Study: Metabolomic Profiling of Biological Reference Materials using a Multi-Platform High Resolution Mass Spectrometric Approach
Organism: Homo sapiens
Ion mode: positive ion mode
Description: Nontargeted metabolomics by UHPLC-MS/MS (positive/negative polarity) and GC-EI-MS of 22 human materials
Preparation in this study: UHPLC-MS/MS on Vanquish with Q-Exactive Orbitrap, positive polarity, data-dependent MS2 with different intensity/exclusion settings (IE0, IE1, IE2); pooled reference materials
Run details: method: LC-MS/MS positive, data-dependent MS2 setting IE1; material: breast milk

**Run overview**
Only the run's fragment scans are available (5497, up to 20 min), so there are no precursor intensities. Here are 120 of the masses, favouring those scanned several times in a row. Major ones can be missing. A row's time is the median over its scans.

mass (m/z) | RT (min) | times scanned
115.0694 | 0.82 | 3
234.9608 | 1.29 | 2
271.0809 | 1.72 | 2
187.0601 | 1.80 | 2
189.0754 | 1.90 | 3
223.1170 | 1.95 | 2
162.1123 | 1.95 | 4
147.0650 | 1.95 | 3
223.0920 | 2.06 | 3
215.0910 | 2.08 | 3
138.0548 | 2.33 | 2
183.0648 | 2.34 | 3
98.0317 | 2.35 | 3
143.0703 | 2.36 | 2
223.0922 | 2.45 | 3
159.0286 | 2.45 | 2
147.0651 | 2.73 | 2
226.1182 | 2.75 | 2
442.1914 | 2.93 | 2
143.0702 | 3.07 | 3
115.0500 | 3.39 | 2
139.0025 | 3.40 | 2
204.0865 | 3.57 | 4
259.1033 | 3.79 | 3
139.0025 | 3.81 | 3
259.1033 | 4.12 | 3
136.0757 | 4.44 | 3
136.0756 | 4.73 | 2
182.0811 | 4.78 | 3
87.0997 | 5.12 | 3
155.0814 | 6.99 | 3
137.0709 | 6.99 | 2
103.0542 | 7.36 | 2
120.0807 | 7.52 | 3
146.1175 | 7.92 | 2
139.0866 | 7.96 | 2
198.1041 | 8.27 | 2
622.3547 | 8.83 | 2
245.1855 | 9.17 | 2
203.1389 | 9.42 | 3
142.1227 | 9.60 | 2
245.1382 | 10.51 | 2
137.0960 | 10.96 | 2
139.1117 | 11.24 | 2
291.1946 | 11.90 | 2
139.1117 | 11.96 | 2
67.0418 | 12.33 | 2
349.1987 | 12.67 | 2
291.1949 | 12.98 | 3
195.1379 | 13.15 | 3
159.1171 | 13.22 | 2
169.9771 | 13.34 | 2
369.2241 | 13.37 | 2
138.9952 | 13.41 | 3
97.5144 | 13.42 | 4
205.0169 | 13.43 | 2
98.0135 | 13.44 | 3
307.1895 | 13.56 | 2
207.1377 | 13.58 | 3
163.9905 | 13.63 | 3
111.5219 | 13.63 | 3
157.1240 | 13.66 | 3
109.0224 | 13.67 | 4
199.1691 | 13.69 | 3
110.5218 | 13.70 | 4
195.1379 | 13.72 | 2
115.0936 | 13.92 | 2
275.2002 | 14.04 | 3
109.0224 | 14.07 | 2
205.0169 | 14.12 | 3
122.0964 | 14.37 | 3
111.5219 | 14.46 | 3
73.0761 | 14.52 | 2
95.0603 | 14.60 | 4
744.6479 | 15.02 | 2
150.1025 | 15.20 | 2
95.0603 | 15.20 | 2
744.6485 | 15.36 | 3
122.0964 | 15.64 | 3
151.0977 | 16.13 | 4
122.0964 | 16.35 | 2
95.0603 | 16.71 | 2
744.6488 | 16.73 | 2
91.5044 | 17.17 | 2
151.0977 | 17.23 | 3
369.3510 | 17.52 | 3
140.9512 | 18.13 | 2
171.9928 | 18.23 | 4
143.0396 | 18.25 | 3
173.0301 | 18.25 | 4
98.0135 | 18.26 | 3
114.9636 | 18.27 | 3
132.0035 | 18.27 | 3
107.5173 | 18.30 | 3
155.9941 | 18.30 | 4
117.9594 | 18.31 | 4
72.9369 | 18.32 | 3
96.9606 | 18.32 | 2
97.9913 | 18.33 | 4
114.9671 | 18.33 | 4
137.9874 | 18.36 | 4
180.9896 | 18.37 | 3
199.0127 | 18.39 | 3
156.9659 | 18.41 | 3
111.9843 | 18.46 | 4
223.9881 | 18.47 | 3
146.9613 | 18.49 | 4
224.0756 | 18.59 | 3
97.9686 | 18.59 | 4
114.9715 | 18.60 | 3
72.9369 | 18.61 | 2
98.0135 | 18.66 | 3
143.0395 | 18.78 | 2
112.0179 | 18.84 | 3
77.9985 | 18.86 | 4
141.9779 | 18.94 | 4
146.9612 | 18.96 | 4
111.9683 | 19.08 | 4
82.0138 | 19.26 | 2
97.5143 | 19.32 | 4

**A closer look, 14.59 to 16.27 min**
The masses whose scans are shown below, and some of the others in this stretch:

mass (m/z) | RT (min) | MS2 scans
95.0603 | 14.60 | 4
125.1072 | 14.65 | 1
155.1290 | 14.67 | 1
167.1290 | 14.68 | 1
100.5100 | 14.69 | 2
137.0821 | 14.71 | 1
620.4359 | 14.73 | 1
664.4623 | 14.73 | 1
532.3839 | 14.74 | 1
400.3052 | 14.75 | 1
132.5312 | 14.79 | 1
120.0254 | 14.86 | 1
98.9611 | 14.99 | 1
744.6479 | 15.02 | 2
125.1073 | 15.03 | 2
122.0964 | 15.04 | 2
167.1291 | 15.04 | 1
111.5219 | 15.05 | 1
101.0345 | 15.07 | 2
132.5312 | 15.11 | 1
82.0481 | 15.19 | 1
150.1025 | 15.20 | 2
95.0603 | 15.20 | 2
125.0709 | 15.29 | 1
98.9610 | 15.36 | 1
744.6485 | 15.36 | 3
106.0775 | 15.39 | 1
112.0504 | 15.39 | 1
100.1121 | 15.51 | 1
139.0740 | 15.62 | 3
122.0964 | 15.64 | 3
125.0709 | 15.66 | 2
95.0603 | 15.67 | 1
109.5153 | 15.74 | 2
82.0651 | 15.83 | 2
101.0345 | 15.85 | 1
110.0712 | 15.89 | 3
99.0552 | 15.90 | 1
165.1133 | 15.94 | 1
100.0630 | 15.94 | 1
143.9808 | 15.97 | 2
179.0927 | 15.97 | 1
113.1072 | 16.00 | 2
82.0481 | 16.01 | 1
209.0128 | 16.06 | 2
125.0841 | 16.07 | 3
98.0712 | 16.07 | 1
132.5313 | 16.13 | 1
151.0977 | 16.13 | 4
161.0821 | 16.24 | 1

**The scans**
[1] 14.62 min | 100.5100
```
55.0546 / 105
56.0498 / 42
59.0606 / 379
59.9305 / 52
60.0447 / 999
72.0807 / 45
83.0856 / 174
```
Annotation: No annotation.

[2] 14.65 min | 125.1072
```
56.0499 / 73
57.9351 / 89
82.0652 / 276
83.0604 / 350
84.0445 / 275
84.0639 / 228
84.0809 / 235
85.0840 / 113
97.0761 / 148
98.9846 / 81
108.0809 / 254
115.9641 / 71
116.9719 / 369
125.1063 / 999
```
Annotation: Ion formula probably C7H13N2+.
Fragment ions: 56.0499: C3H6N+ (loss of C4H7N); 82.0652: C5H8N+ (loss of C2H5N); 83.0604: C4H7N2+ (loss of C3H6); 84.0809: C5H10N+ (loss of C2H3N); 97.0761: C5H9N2+ (loss of C2H4); 108.0809: C7H10N+ (loss of NH3); 125.1063: precursor

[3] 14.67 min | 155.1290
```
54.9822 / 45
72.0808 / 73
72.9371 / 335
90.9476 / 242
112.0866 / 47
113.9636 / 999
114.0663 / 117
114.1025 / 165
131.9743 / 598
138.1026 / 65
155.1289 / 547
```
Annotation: The ion is C7H15N4+. Another ion of the same compound would help confirm this. Some main peaks are unassigned, so the spectrum may be mixed.

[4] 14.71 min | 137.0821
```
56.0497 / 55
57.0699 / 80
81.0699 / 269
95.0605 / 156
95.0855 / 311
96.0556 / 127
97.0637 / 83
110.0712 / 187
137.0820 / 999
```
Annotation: The ion is C6H9N4+.

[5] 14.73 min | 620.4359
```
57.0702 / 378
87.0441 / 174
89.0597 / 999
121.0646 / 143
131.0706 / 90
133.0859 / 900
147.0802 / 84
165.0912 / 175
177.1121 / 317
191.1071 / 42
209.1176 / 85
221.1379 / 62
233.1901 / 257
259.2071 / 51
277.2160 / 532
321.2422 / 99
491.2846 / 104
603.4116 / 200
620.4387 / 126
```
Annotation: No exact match. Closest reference: Nonoxynol-9, CCCCCCCCCc1ccc(OCCOCCOCCOCCOCCOCCOCCOCCOCCO)cc1 ([M+NH4]+ 634.4525), shifted by -14.0157 (-CH2). Formula C32H58O10, [M+NH4]+. Suggests one CH2 fewer (demethylated form or lower homolog). Treat the relationship as a lead only.
Fragment ions: 57.0702: C4H9+; 87.0441: C4H7O2+; 89.0597: C4H9O2+; 121.0646: C8H9O+; 131.0706: C6H11O3+; 133.0859: C6H13O3+; 147.0802: C10H11O+; 165.0912: C10H13O2+; 177.1121: C8H17O4+; 191.1071: C12H15O2+; 209.1176: C12H17O3+; 221.1379: C10H21O5+; 233.1901: C16H25O+; 277.2160: C18H29O2+; 321.2422: C20H33O3+; 491.2846: C24H43O10+ (loss of C8H19N); 603.4116: C32H59O10+ (loss of NH3); 620.4387: precursor

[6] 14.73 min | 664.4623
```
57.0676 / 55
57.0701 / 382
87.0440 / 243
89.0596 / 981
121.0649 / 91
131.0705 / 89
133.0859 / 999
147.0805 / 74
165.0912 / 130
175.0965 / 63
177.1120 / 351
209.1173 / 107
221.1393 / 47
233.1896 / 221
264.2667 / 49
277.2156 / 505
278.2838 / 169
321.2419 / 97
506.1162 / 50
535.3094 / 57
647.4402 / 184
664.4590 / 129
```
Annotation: C34H66NO11+; most likely C34H62O11 as [M+NH4]+. No structure assigned.
Fragment ions: 57.0701: C4H9+; 87.0440: C4H7O2+; 89.0596: C4H9O2+; 121.0649: C8H9O+; 131.0705: C6H11O3+; 133.0859: C6H13O3+; 147.0805: C10H11O+; 165.0912: C10H13O2+; 175.0965: C8H15O4+; 177.1120: C8H17O4+; 209.1173: C12H17O3+; 233.1896: C16H25O+; 277.2156: C18H29O2+; 278.2838: C19H36N+; 321.2419: C20H33O3+; 535.3094: C26H47O11+ (loss of C8H19N); 664.4590: precursor
Structure candidates for C34H62O11 [M+NH4]+, most likely first: Oxtoxynol-10, CC(C)(C)CC(C)(C)c1ccc(OCCOCCOCCOCCOCCOCCOCCOCCOCCOCCO)cc1 48%; CCCCCCCCc1ccc(OCCOCCOCCOCCOCCOCCOCCOCCOCCOCCO)cc1 10%; not listed 42%

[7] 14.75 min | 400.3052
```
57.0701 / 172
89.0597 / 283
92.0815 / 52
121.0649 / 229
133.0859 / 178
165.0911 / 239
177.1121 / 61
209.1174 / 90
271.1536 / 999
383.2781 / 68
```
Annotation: Likely Triton X-45(n=4), CC(C)(C)CC(C)(C)c1ccc(OCCOCCOCCOCCO)cc1 (C22H38O5, [M+NH4]+). Likely class: Benzene and substituted derivatives.
Fragment ions: 57.0701: C4H9+ (*C(C)(C)C); 121.0649: C8H9O+; 165.0911: C10H13O2+; 209.1174: C12H17O3+; 271.1536: C14H23O5+ (*c1ccc(OCCOCCOCCOCCO)cc1); 383.2781: C22H39O5+ (loss of NH3)
Structure candidates for C22H38O5 [M+NH4]+, most likely first: Triton X-45(n=4), CC(C)(C)CC(C)(C)c1ccc(OCCOCCOCCOCCO)cc1 79%; not listed 21%

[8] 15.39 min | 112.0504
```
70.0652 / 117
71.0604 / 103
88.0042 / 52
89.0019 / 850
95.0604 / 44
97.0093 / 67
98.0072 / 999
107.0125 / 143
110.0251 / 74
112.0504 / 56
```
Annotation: Ion formula probably C4H6N3O+. This spectrum alone may not be enough to confirm it. Some main peaks are unassigned, so the spectrum may be mixed.

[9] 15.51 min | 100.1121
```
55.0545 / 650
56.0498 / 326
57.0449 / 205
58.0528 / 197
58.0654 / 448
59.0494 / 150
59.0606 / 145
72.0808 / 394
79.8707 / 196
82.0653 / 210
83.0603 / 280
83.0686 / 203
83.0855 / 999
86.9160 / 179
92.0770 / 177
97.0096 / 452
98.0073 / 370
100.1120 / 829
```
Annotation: Ion formula probably C6H14N+. This spectrum alone may not be enough to confirm it.
Fragment ions: 55.0545: C4H7+ (loss of C2H7N); 56.0498: C3H6N+ (loss of C3H8); 58.0654: C3H8N+ (loss of C3H6); 72.0808: C4H10N+ (loss of C2H4); 83.0855: C6H11+ (loss of NH3); 100.1120: precursor
Structure candidates for C6H13N [M+H]+, most likely first: Cyclohexylamine, NC1CCCCC1 28%; not listed 72%

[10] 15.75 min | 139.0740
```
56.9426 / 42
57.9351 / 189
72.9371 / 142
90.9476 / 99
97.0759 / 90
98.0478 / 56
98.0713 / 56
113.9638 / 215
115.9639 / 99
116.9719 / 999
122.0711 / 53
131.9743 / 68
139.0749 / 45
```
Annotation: Reads as inorganic or metal-containing ion.

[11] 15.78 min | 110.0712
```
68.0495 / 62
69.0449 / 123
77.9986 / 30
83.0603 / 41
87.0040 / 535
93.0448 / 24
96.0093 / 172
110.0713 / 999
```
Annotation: C5H8N3+; most likely C5H7N3 as [M+H]+. No structure assigned.

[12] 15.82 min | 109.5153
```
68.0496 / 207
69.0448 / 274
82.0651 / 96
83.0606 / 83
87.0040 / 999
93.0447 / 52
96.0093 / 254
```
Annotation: Not annotated.

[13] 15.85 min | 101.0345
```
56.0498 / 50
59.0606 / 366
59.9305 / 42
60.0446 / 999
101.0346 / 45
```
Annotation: Ion formula probably C3H5N2O2+. Some main peaks are unassigned, so the spectrum may be mixed.

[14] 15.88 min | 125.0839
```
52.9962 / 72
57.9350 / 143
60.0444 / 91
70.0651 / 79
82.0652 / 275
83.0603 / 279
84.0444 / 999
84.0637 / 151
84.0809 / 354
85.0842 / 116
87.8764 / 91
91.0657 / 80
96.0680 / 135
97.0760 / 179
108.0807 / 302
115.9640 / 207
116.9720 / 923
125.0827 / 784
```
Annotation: Low-mass fragments fit 108.0807 C7H10N+, 97.0760 C5H9N2+, 84.0809 C5H10N+, 84.0444 C4H6NO+, 83.0603 C4H7N2+, 82.0652 C5H8N+, 70.0651 C4H8N+, 60.0444 C2H6NO+. Commonly read as 84.0809 (lysine or pipecolate immonium), 84.0444 (glutamate or glutamine fragment), though other structures fit.

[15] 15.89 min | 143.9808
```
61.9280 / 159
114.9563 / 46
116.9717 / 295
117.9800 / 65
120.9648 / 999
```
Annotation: Reads as inorganic or metal-containing ion.

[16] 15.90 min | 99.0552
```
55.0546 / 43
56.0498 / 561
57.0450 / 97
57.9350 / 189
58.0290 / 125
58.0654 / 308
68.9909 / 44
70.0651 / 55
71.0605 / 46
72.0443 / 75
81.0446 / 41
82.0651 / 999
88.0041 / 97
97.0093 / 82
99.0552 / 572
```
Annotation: C4H7N2O+; most likely C4H6N2O as [M+H]+. No structure assigned.

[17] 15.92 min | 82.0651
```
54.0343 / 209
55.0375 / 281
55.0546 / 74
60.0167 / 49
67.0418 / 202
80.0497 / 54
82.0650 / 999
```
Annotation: C5H8N+; most likely C5H7N as [M+H]+. No structure assigned.
Fragment ions: 54.0343: C3H4N+ (loss of C2H4); 55.0546: C4H7+ (loss of HCN); 82.0650: precursor

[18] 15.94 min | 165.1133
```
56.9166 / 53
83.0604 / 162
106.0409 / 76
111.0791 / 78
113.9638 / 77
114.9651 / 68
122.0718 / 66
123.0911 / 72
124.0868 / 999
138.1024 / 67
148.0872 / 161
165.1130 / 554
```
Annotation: The ion is C8H13N4+.
Fragment ions: 83.0604: C4H7N2+ (loss of C4H6N2); 106.0409: C5H4N3+ (loss of C3H9N); 122.0718: C6H8N3+ (loss of C2H5N); 123.0911: C7H11N2+ (loss of CH2N2); 124.0868: C6H10N3+ (loss of C2H3N); 138.1024: C7H12N3+ (loss of HCN); 148.0872: C8H10N3+ (loss of NH3); 165.1130: precursor

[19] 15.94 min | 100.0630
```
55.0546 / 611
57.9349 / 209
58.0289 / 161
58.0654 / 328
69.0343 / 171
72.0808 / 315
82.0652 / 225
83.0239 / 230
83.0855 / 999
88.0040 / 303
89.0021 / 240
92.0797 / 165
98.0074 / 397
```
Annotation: Low-mass fragments fit 58.0654 C3H8N+, 58.0289 C2H4NO+, 55.0546 C4H7+.

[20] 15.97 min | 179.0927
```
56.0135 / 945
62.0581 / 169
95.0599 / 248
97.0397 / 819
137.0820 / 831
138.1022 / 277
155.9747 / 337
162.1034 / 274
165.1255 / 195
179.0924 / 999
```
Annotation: The ion is C8H11N4O+.
Fragment ions: 56.0135: C2H2NO+ (loss of C6H9N3); 95.0599: C5H7N2+ (loss of C3H4N2O); 97.0397: C4H5N2O+ (loss of C4H6N2); 137.0820: C6H9N4+ (loss of C2H2O); 179.0924: precursor

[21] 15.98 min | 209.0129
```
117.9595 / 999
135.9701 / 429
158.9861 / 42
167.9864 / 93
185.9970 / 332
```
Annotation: Reads as inorganic or metal-containing ion.

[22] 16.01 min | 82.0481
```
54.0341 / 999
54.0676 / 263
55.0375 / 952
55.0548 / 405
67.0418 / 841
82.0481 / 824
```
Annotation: The ion is C4H5N2+. The selected precursor is its M+1 isotope peak.

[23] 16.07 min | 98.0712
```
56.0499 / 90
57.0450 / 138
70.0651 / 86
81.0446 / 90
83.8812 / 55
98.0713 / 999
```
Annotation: The ion is C4H8N3+.
Fragment ions: 56.0499: C3H6N+ (loss of CH2N2); 57.0450: C2H5N2+ (loss of C2H3N); 81.0446: C4H5N2+ (loss of NH3); 98.0713: precursor

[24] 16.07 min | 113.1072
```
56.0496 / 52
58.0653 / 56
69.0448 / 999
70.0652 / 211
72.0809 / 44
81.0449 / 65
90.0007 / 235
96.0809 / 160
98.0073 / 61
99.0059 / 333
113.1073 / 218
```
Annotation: C6H13N2+; most likely C6H12N2 as [M+H]+. No structure assigned.
Fragment ions: 56.0496: C3H6N+ (loss of C3H7N); 58.0653: C3H8N+ (loss of C3H5N); 69.0448: C3H5N2+ (loss of C3H8); 70.0652: C4H8N+ (loss of C2H5N); 72.0809: C4H10N+ (loss of C2H3N); 96.0809: C6H10N+ (loss of NH3); 113.1073: precursor

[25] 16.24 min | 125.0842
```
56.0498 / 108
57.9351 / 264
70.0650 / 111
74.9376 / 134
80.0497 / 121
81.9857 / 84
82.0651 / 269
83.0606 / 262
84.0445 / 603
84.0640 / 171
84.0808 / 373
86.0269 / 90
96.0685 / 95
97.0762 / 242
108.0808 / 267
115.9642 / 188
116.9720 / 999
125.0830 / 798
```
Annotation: Low-mass fragments fit 108.0808 C7H10N+, 97.0762 C5H9N2+, 84.0808 C5H10N+, 84.0445 C4H6NO+, 83.0606 C4H7N2+, 82.0651 C5H8N+, 80.0497 C5H6N+, 70.0650 C4H8N+, 56.0498 C3H6N+. Commonly read as 84.0808 (lysine or pipecolate immonium), 84.0445 (glutamate or glutamine fragment), though other structures fit.

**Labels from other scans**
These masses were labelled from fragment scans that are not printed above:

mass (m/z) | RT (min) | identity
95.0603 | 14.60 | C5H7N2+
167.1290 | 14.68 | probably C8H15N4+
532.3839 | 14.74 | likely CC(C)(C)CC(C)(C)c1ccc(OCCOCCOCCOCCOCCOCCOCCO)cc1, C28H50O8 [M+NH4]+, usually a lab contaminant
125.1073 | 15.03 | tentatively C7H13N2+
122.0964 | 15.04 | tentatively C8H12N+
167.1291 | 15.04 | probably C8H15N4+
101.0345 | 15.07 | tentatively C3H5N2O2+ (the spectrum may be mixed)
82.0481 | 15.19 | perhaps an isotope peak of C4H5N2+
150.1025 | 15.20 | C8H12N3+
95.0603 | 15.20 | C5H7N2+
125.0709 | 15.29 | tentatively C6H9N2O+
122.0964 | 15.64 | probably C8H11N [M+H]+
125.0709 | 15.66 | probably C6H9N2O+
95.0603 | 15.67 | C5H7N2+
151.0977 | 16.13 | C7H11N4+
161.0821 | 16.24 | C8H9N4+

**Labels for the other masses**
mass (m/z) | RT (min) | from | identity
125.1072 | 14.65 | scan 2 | tentatively C7H13N2+
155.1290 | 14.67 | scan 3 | probably C7H15N4+ (the spectrum may be mixed)
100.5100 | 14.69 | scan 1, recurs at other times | not assigned (perhaps background, or a peak's tail)
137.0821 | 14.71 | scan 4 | probably C6H9N4+
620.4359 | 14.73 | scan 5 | probably C32H58O10 [M+NH4]+
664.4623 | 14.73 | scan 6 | probably C34H62O11 [M+NH4]+
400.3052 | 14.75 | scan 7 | likely Triton X-45(n=4), C22H38O5 [M+NH4]+, usually a lab contaminant
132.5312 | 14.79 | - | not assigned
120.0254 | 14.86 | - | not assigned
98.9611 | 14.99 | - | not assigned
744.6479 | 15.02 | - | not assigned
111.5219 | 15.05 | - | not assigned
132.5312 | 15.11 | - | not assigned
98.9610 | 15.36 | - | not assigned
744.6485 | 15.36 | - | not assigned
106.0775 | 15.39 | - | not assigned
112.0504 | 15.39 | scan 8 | tentatively C4H6N3O+ (the spectrum may be mixed)
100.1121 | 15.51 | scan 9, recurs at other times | tentatively C6H14N+ (perhaps background, or a peak's tail)
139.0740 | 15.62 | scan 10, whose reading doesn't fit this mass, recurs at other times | not assigned (perhaps background, or a peak's tail)
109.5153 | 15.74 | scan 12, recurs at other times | not assigned (perhaps background, or a peak's tail)
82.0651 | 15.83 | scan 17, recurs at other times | probably C5H7N [M+H]+ (perhaps background, or a peak's tail)
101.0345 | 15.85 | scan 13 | tentatively C3H5N2O2+ (the spectrum may be mixed)
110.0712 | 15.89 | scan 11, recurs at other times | probably C5H7N3 [M+H]+ (perhaps background, or a peak's tail)
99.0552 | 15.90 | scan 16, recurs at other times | probably C4H6N2O [M+H]+ (perhaps background, or a peak's tail)
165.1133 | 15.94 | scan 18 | C8H13N4+
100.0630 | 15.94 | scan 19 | not assigned
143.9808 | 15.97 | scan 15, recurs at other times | probably an inorganic or metal-containing ion (perhaps background, or a peak's tail)
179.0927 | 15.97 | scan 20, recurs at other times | C8H11N4O+ (perhaps background, or a peak's tail)
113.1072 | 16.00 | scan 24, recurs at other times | probably C6H12N2 [M+H]+ (perhaps background, or a peak's tail)
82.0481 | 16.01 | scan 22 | perhaps an isotope peak of C4H5N2+
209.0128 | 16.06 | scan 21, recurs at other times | probably an inorganic or metal-containing ion (perhaps background, or a peak's tail)
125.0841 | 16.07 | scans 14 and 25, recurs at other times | not assigned (perhaps background, or a peak's tail)
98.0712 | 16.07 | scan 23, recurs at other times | C4H8N3+ (perhaps background, or a peak's tail)
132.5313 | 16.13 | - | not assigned